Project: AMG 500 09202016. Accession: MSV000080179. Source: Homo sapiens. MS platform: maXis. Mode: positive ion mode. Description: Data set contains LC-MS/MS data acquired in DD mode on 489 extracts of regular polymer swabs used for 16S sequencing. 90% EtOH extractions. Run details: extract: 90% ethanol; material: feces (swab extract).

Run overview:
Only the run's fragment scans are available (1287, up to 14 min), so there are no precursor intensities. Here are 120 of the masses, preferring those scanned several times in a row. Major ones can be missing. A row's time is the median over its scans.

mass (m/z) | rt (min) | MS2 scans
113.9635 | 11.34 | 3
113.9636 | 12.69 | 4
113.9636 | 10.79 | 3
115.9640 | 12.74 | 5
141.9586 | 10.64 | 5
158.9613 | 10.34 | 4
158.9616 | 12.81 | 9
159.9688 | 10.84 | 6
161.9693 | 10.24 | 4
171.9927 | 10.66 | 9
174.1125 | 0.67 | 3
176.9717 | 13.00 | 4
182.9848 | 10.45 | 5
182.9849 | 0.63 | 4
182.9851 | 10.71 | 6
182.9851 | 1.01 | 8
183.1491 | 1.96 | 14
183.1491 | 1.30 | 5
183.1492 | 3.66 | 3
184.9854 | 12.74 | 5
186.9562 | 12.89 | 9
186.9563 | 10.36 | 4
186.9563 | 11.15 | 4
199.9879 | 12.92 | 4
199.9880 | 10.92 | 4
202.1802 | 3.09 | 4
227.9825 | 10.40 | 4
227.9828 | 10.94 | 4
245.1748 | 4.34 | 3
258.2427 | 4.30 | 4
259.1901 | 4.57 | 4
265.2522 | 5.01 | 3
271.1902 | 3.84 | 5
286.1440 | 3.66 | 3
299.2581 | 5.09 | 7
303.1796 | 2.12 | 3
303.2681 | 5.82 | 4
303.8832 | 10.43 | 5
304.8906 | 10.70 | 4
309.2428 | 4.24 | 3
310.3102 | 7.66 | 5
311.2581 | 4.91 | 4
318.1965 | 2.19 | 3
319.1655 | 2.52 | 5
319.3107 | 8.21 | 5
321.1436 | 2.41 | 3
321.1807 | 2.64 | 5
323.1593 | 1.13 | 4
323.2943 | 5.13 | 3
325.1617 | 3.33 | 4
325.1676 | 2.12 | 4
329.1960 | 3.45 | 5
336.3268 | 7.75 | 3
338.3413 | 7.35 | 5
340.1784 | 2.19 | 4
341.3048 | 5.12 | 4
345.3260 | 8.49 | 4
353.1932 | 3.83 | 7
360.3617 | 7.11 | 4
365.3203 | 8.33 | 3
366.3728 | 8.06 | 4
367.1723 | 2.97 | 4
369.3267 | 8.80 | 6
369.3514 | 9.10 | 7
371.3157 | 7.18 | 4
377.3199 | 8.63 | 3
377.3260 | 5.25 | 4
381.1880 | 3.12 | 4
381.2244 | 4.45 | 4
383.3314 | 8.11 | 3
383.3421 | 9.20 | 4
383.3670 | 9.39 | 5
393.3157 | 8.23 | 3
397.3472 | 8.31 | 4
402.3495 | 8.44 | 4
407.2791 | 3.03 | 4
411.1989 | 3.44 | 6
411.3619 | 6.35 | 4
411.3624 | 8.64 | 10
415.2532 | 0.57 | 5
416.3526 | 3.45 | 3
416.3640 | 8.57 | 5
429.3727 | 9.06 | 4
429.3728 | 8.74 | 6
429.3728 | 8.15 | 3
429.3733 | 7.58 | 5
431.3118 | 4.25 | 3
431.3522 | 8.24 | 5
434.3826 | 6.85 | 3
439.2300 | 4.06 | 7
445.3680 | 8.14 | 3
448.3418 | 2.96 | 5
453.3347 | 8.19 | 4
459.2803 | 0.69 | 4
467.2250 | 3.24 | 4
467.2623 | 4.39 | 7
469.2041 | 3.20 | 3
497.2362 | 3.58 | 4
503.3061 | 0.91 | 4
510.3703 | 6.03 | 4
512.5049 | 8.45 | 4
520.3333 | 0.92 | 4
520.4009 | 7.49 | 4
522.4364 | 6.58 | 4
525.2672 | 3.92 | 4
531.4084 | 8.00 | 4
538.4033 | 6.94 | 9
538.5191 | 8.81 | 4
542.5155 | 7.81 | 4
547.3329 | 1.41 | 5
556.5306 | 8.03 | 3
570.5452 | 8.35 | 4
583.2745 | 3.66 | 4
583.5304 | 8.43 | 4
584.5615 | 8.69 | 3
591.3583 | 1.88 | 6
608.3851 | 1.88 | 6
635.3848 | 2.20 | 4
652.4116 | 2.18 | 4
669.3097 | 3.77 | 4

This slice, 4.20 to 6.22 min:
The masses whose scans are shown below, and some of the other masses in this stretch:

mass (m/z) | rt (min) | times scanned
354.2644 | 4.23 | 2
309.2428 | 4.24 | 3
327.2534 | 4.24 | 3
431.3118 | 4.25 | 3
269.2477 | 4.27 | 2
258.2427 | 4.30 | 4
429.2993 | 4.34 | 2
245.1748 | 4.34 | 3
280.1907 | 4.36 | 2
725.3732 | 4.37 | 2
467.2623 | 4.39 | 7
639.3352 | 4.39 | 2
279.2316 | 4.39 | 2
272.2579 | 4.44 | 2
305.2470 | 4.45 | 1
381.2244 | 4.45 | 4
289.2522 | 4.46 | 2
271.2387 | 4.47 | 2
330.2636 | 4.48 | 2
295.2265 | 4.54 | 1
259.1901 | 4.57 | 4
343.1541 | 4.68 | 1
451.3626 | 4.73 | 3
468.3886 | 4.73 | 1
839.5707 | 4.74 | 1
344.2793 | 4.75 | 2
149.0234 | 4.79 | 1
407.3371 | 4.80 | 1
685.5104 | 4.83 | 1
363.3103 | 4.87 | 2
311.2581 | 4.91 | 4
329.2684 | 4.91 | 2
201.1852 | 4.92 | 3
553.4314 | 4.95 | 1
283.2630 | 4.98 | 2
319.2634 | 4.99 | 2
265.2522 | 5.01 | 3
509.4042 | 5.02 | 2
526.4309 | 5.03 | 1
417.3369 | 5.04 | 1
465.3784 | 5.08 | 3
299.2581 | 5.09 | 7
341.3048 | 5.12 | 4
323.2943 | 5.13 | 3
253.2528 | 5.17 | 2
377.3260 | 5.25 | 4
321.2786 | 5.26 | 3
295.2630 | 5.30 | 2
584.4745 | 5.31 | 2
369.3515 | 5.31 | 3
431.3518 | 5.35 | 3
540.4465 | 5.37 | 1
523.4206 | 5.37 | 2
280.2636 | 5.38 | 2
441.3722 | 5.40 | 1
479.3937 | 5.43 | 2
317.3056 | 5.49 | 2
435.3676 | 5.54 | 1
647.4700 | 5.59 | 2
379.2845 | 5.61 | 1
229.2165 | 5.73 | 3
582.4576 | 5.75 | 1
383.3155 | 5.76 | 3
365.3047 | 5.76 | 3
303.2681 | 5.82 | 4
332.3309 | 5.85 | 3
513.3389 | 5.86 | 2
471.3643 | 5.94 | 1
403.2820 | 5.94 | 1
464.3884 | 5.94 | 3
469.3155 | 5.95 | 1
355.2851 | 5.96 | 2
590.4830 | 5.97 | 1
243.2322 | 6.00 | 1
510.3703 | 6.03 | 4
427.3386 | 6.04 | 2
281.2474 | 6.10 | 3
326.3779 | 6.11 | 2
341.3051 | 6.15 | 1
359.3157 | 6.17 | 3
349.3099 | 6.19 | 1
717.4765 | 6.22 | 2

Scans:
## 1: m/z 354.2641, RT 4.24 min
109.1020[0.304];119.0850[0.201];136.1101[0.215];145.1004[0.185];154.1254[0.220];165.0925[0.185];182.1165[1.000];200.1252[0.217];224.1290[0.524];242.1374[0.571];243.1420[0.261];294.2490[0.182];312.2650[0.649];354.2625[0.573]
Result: Fragments: 242.1374 C12H20NO4+, 182.1165 C10H16NO2+, 119.0850 C9H11+, 109.1020 C8H13+. Ion formula C20H36NO4+; adduct and structure open.

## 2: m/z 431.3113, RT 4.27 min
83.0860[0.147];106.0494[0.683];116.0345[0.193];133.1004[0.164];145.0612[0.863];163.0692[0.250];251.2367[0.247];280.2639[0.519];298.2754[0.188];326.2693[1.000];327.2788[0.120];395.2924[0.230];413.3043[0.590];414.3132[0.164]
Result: Fragment formulas: 326.2693 C19H36NO3+, 145.0612 C5H9N2O3+. Ion C22H43N2O6+, likely [M+H]+ of C22H42N2O6; structure open. Class: Carboxylic acids and derivatives.
Ranked candidates for C22H42N2O6 [M+H]+:
N-3-hydroxy-13-methyl-hexadecanoyl glycyl-serine, CC(C)CCCCCCCCCCCC(O)CC(=O)NCC(=O)NC(CO)C(=O)O, p=46%
CCCCCCCCCCCCCCC(O)CC(=O)NCC(=O)NC(CO)C(=O)O (in silico), p=4%
something else, p=50%

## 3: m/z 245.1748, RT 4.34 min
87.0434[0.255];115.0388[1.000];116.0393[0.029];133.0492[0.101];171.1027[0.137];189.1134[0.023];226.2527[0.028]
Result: Ion C13H25O4+, likely [M+H]+ of C13H24O4; structure open. Class: Fatty Acyls.
Ranked candidates for C13H24O4 [M+H]+:
dibutyl pentanedioate, CCCCOC(=O)CCCC(=O)OCCCC, p=11%
bis(2-methylpropyl) pentanedioate, CC(C)COC(=O)CCCC(=O)OCC(C)C, p=9%
dibutyl 2-methylbutanedioate, CCCCOC(=O)CC(C)C(=O)OCCCC, p=6%
something else, p=74%

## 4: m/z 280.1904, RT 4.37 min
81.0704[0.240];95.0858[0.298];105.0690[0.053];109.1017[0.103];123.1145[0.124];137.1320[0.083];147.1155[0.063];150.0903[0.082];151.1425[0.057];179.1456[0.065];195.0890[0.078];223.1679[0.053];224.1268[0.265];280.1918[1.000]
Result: Ion formula C16H26NO3+; adduct and structure open.

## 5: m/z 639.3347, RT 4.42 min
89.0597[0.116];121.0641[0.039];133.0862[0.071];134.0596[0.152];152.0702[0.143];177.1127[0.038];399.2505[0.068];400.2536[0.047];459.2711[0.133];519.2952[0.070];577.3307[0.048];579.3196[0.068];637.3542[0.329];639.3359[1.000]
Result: Mass differences fit C6H12O6 to 459.2711. By mass alone: 133.0862 C6H13O3+, 89.0597 C4H9O2+.

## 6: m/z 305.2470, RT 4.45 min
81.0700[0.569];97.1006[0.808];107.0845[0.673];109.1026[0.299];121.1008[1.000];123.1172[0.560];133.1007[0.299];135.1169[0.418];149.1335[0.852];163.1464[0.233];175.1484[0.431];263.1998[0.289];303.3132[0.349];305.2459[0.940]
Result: Ion formula C20H33O2+; adduct and structure open.

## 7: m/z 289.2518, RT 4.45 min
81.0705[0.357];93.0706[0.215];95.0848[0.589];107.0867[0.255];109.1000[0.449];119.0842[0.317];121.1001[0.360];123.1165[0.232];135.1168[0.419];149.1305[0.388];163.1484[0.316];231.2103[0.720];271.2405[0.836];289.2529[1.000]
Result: Ion formula C20H33O+; adduct and structure open.

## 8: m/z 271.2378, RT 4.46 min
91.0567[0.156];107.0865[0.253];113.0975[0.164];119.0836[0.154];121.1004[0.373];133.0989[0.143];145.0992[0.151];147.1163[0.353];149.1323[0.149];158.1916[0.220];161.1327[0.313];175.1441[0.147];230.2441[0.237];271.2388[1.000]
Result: Best ion formula, uncertain: C15H31N2O2+. The call may need more than this one scan.

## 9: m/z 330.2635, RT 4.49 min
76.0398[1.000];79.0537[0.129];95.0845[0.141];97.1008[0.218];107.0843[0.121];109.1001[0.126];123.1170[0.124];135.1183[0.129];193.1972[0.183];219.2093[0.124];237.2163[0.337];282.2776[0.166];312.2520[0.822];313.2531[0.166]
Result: [M+H]+ of C18H35NO4; probably 3-hydroxyhexadecanoyl glycine, CCCCCCCCCCCCCC(O)CC(=O)NCC(=O)O or a near isomer. Class: Carboxylic acids and derivatives.

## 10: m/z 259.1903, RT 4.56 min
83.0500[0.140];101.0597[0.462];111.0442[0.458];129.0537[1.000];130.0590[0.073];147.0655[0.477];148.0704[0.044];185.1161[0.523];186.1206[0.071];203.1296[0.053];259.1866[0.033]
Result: Assigned product ions: 185.1161 C10H17O3+, 147.0655 C6H11O4+, 129.0537 C6H9O3+, 111.0442 C6H7O2+, 101.0597 C5H9O2+. Neutral formula C14H26O4 ([M+H]+); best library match dibutyladipate, SMILES CCCCOC(=O)CCCCC(=O)OCCCC.

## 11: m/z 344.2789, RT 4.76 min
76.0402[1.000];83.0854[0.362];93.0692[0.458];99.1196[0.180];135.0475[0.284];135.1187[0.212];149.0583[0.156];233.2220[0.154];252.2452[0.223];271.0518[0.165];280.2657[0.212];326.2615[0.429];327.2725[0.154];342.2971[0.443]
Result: Ion formula C19H38NO4+; adduct and structure open.

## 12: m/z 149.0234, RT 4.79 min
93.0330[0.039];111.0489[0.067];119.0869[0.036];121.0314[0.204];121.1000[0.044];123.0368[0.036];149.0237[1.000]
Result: Ion formula C8H5O3+; adduct and structure open. This scan alone may not settle the call.

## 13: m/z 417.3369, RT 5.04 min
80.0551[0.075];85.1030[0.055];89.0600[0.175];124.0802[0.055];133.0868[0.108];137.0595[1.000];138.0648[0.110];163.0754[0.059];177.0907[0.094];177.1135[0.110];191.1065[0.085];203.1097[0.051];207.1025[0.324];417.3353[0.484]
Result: Best ion formula, uncertain: C27H45O3+.

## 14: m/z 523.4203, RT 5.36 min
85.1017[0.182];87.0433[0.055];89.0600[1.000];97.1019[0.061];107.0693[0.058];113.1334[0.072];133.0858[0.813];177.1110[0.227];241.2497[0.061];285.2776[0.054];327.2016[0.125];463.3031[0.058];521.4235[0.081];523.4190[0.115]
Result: Ion C28H59O8+, likely [M+H]+ of C28H58O8; structure open. Class: Organooxygen compounds.
Ranked candidates for C28H58O8 [M+H]+:
CCCCCCCCCCCCCCOCCOCCOCCOCCOCCOCCOCCO, p=45%
something else, p=55%

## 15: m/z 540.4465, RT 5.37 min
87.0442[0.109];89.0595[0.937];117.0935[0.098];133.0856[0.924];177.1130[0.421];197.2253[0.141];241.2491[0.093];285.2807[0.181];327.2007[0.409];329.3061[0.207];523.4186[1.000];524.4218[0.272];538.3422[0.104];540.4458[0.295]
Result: Comes out with scan 14, and the two masses fit one molecule, C28H58O8, as [M+H]+ there and [M+NH4]+ here. Tentatively CCCCCCCCCCCCCCOCCOCCOCCOCCOCCOCCOCCO or a related isomer (C28H58O8, [M+NH4]+).

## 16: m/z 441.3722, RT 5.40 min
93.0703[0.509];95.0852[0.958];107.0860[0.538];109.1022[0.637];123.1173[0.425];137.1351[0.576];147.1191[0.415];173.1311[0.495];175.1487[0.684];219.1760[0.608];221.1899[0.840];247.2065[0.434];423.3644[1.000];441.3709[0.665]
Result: Ion formula C30H49O2+; adduct and structure open.

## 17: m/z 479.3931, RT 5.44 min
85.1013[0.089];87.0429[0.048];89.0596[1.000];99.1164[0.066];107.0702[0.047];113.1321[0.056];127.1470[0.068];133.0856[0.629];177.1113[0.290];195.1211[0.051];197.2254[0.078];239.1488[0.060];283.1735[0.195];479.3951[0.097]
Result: Ion C26H55O7+, likely [M+H]+ of C26H54O7; structure open. Class: Organooxygen compounds.
Ranked candidates for C26H54O7 [M+H]+:
3,6,9,12,15,18-Hexaoxadotriacontan-1-ol, CCCCCCCCCCCCCCOCCOCCOCCOCCOCCOCCO, p=47%
something else, p=53%

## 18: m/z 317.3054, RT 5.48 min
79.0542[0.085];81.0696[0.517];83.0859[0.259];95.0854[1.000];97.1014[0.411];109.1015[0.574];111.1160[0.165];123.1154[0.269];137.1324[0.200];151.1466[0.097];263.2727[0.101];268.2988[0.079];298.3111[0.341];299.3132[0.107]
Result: Ion C19H41O3+, likely [M+H]+ of C19H40O3; structure open. Class: Fatty Acyls.

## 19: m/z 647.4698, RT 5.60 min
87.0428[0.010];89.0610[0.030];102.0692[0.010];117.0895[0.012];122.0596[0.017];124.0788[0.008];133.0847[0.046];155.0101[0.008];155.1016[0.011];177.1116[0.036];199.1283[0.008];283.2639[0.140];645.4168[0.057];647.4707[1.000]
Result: Ion C33H68NaO10+, likely [M+Na]+ of C33H68O10; structure open. Class: Organooxygen compounds. This ion alone may not settle the call.

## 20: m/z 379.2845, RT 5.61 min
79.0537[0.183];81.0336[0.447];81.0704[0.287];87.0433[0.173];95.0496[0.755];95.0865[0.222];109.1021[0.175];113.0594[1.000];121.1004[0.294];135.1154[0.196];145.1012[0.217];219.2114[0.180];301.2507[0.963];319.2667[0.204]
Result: Fragment formulas: 301.2507 C21H33O+, 113.0594 C6H9O2+, 95.0496 C6H7O+. Ion formula C23H39O4+; adduct and structure open.

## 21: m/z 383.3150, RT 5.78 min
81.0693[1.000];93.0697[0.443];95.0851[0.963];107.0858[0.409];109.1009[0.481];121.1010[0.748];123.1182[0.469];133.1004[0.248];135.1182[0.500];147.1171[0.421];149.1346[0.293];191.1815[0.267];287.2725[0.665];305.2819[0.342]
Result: Fragments: 287.2725 C21H35+, 121.1010 C9H13+, 109.1009 C8H13+, 95.0851 C7H11+, 93.0697 C7H9+, 81.0693 C6H9+. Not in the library, but it fragments like Avocadene 1-acetate (C=CCCCCCCCCCCCC(O)CC(O)COC(C)=O) offset by +54.0470 = +C4H6. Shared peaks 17, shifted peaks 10. Likely C23H42O4, observed as [M+H]+. The link is tentative.

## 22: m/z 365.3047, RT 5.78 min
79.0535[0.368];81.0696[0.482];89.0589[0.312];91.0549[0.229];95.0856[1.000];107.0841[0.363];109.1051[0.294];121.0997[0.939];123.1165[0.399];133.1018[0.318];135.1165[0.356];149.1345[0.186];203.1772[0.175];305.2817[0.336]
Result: Appears at about the same time as scan 21, and the two masses fit one molecule, C23H42O4, as [M+H]+ there and [M+H-H2O]+ here. The ion is then C23H41O3+.

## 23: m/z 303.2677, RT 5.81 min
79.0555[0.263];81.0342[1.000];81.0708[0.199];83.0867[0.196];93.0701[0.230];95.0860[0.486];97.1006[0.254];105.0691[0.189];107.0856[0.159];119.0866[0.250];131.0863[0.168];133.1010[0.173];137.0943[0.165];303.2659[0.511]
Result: Ion formula C21H35O+; adduct and structure open.
Ranked candidates for C21H34O [M+H]+:
2-[(8Z,11Z)-heptadeca-8,11-dienyl]furan, CCCCCC=CCC=CCCCCCCCc1ccco1, p=11%
something else, p=89%

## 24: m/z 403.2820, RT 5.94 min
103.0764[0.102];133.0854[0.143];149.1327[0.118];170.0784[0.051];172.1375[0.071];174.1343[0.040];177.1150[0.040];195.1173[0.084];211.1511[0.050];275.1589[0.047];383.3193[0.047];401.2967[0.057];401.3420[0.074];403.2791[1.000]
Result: By mass alone: 174.1343 C6H16N5O+, 149.1327 C11H17+.

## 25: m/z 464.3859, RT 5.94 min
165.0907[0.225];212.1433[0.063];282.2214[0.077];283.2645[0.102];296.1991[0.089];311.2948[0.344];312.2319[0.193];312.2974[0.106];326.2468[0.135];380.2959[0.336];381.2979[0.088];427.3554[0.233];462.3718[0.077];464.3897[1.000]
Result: No annotation.

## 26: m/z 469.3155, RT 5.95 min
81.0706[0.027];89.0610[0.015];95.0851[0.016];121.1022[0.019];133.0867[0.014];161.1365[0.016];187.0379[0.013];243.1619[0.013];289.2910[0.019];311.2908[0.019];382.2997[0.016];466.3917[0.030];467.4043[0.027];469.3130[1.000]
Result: By mass alone: 95.0851 C7H11+.

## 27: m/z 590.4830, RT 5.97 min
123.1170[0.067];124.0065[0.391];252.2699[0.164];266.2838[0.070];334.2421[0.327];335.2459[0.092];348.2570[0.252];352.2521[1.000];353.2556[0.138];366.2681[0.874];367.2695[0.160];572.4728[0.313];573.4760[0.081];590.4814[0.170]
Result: Assigned ions: 572.4728 C33H66NO4S+, 366.2681 C18H40NO4S+, 352.2521 C17H38NO4S+, 348.2570 C18H38NO3S+, 334.2421 C17H36NO3S+, 124.0065 C2H6NO3S+. Ion C33H68NO5S+, likely [M+H]+ of C33H67NO5S; structure open. Class: Fatty Acyls.
Ranked candidates for C33H67NO5S [M+H]+:
2-(hexadecanoylamino)-3-hydroxyheptadecane-1-sulfonic acid, CCCCCCCCCCCCCCCC(=O)NC(CS(=O)(=O)O)C(O)CCCCCCCCCCCCCC, p=18%
something else, p=82%

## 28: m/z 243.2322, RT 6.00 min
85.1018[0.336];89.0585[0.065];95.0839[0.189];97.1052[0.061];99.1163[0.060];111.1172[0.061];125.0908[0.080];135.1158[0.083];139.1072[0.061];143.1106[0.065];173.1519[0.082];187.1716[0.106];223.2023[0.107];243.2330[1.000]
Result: Peaks explained: 111.1172 C8H15+, 99.1163 C7H15+, 85.1018 C6H13+. Ion C15H31O2+, likely [M+H]+ of C15H30O2; structure open.

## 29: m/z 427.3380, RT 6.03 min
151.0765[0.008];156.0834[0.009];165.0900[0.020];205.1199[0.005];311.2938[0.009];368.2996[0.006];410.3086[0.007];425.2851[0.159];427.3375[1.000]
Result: Ion formula C23H48NaO5+; adduct and structure open. This ion alone may not settle the call.

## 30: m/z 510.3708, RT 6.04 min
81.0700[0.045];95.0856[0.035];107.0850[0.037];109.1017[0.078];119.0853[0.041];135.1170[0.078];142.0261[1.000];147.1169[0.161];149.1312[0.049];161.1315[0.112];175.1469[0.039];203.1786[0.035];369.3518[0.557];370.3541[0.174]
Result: C29H52NO4P, [M+H]+, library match (level 2). SMILES CC(C)CCCC(C)C1CCC2C3CC=C4CC(OP(=O)(O)OCCN)CCC4(C)C3CCC12C

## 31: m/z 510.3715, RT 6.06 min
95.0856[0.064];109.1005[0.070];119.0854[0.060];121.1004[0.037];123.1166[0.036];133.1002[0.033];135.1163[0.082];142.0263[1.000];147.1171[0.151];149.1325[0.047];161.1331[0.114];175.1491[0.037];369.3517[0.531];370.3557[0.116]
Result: [M+H]+ of C29H52NO4P; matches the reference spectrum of CC(C)CCCC(C)C1CCC2C3CC=C4CC(OP(=O)(O)OCCN)CCC4(C)C3CCC12C.

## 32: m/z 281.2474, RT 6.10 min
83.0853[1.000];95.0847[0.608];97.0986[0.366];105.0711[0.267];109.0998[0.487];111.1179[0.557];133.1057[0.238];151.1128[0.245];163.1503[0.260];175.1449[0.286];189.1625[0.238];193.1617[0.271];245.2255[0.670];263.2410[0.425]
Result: Assigned ions: 245.2255 C18H29+, 95.0847 C7H11+, 83.0853 C6H11+. Ion formula C18H33O2+; adduct and structure open.

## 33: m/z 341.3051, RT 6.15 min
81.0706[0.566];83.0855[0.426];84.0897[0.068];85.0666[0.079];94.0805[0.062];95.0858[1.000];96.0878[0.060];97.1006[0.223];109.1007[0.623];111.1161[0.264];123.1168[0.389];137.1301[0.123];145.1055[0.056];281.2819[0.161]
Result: Ion formula C21H41O3+; adduct and structure open.

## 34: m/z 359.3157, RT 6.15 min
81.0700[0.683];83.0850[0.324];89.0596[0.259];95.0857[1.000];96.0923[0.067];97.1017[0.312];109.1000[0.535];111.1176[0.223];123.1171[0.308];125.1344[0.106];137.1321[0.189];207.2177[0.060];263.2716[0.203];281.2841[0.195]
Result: Ion C21H43O4+, likely [M+H]+ of C21H42O4; structure open. Class: Fatty Acyls.
Ranked candidates for C21H42O4 [M+H]+:
CCCCCCCCCCCCCCCC(O)CC(O)COC(C)=O (in silico), p=15%
something else, p=85%

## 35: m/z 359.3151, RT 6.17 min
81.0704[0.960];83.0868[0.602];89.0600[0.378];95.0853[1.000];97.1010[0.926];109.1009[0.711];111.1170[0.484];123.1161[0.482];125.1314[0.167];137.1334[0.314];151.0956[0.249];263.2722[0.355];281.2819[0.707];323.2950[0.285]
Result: Fragment formulas: 109.1009 C8H13+, 97.1010 C7H13+, 95.0853 C7H11+, 81.0704 C6H9+. Level 3: related to the [M+H]+ ion of 2,4-dihydroxyheptadecyl acetate, CCCCCCCCCCCCCC(O)CC(O)COC(C)=O, with +C2H4 (+28.0313 Da). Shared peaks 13, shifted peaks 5. Formula C21H42O4, [M+H]+. The scaffold is a hypothesis.

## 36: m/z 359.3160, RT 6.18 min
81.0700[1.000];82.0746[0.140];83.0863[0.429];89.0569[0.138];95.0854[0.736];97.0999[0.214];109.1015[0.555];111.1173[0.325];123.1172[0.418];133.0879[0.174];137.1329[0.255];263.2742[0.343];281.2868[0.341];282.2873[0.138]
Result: Ion C21H43O4+, likely [M+H]+ of C21H42O4; structure open. Class: Fatty Acyls.
Ranked candidates for C21H42O4 [M+H]+:
CCCCCCCCCCCCCCCC(O)CC(O)COC(C)=O (in silico), p=15%
something else, p=85%

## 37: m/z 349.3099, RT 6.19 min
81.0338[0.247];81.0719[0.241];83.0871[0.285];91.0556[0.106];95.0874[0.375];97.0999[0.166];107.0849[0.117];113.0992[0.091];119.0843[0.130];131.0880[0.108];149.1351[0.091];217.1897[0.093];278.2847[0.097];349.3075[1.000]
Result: Ion formula C23H41O2+; adduct and structure open. This scan alone may not settle the call.

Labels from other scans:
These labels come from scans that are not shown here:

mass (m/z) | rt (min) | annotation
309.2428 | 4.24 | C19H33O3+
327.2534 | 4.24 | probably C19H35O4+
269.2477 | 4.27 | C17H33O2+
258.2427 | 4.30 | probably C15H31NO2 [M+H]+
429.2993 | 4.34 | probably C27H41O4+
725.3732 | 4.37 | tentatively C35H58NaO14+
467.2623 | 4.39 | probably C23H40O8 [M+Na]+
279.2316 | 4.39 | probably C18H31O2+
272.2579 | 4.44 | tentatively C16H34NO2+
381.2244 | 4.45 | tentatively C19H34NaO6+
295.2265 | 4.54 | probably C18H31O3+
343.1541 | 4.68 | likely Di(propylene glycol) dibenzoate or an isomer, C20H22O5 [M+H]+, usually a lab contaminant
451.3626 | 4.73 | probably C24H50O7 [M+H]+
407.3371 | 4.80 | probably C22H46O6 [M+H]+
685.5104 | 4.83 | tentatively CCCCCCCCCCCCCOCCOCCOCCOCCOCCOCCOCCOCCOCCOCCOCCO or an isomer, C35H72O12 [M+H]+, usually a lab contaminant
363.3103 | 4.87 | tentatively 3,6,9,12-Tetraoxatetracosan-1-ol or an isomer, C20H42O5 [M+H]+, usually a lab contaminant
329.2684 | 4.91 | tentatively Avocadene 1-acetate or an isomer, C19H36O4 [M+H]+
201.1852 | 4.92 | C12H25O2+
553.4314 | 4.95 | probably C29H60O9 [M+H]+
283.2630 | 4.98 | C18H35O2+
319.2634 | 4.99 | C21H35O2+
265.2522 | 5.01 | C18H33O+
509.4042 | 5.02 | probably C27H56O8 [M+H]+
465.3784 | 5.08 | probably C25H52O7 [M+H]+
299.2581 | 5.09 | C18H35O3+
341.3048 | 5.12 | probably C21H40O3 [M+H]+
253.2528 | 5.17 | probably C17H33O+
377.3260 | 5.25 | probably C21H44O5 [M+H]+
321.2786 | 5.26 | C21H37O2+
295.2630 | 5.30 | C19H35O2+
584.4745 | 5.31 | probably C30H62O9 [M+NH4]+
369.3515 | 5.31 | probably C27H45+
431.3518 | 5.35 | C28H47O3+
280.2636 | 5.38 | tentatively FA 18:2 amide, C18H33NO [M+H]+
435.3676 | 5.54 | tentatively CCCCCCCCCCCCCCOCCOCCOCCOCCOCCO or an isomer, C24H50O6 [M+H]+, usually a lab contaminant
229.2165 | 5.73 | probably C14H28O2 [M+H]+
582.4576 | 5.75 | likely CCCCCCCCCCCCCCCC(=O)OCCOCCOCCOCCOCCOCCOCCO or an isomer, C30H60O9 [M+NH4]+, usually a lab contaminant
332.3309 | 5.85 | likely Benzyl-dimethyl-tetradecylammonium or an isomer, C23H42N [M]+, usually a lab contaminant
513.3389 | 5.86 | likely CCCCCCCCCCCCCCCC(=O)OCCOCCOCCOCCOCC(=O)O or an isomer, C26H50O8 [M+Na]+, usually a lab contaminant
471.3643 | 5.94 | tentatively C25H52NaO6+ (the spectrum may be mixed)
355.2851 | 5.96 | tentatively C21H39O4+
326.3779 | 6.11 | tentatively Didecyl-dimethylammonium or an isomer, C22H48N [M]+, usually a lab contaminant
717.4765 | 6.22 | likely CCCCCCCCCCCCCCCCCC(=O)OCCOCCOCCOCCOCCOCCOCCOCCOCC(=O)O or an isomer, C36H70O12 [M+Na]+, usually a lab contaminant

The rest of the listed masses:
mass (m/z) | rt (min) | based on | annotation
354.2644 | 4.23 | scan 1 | C20H36NO4+
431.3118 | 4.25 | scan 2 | probably C22H42N2O6 [M+H]+
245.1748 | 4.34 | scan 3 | probably C13H24O4 [M+H]+
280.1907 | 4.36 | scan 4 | C16H26NO3+
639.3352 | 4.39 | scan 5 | not assigned
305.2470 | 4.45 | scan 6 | C20H33O2+
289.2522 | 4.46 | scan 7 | C20H33O+
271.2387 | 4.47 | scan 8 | tentatively C15H31N2O2+
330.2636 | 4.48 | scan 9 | likely 3-hydroxyhexadecanoyl glycine or an isomer, C18H35NO4 [M+H]+
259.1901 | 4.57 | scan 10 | putatively dibutyladipate, C14H26O4 [M+H]+, usually a lab contaminant
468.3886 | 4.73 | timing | probably [M+NH4]+ of the molecule that gives 451.3626 (C24H50O7)
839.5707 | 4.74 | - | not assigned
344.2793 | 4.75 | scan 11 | probably C19H38NO4+
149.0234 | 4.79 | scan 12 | probably C8H5O3+
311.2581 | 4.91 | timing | probably [M+H-H2O]+ of the molecule that gives 329.2684 (tentatively Avocadene 1-acetate or an isomer)
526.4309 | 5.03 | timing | probably [M+NH4]+ of the molecule that gives 509.4042 (C27H56O8)
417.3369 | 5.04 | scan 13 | tentatively C27H45O3+
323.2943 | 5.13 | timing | probably [M+H-H2O]+ of the molecule that gives 341.3048 (C21H40O3)
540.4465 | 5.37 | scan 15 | tentatively CCCCCCCCCCCCCCOCCOCCOCCOCCOCCOCCOCCO or an isomer, C28H58O8 [M+NH4]+, usually a lab contaminant
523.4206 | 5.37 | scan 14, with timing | probably [M+H]+ of the molecule that gives 540.4465 (tentatively CCCCCCCCCCCCCCOCCOCCOCCOCCOCCOCCOCCO or an isomer), usually a lab contaminant
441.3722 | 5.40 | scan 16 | probably C30H49O2+
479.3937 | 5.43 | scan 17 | probably C26H54O7 [M+H]+
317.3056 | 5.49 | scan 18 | probably C19H40O3 [M+H]+
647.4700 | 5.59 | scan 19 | probably C33H68O10 [M+Na]+
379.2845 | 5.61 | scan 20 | C23H39O4+
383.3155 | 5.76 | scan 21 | probably C23H42O4 [M+H]+
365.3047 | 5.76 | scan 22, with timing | probably [M+H-H2O]+ of the molecule that gives 383.3155 (C23H42O4)
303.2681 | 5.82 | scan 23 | C21H35O+
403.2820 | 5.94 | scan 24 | not assigned
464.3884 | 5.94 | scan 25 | not assigned
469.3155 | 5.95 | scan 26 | not assigned
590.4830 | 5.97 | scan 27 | probably C33H67NO5S [M+H]+
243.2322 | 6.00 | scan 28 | probably C15H30O2 [M+H]+
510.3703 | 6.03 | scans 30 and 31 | putatively CC(C)CCCC(C)C1CCC2C3CC=C4CC(OP(=O)(O)OCCN)CCC4(C)C3CCC12C, C29H52NO4P [M+H]+
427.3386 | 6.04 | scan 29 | probably C23H48NaO5+
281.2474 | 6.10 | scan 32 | probably C18H33O2+
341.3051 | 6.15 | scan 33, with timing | probably [M+H-H2O]+ of the molecule that gives 359.3157 (C21H42O4)
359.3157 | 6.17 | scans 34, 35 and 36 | probably C21H42O4 [M+H]+
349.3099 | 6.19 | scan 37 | probably C23H41O2+

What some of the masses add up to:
- At 4.73 min, 2 masses probably come from one molecule, C24H50O7: 451.3626 [M+H]+ and 468.3886 [M+NH4]+.
- At 4.91 min, 2 masses probably come from one molecule, tentatively Avocadene 1-acetate or an isomer (C19H36O4): 329.2684 [M+H]+ and 311.2581 [M+H-H2O]+.
- At 5.02 min, 2 masses probably come from one molecule, C27H56O8: 509.4042 [M+H]+ and 526.4309 [M+NH4]+.
- At 5.12 min, 2 masses probably come from one molecule, C21H40O3: 341.3048 [M+H]+ and 323.2943 [M+H-H2O]+.
- At 5.37 min, 2 masses probably come from one molecule, tentatively CCCCCCCCCCCCCCOCCOCCOCCOCCOCCOCCOCCO or an isomer (C28H58O8), usually a lab contaminant: 540.4465 [M+NH4]+ and 523.4206 [M+H]+.
- At 5.76 min, 2 masses probably come from one molecule, C23H42O4: 383.3155 [M+H]+ and 365.3047 [M+H-H2O]+.
- At 6.17 min, 2 masses probably come from one molecule, C21H42O4: 359.3157 [M+H]+ and 341.3051 [M+H-H2O]+.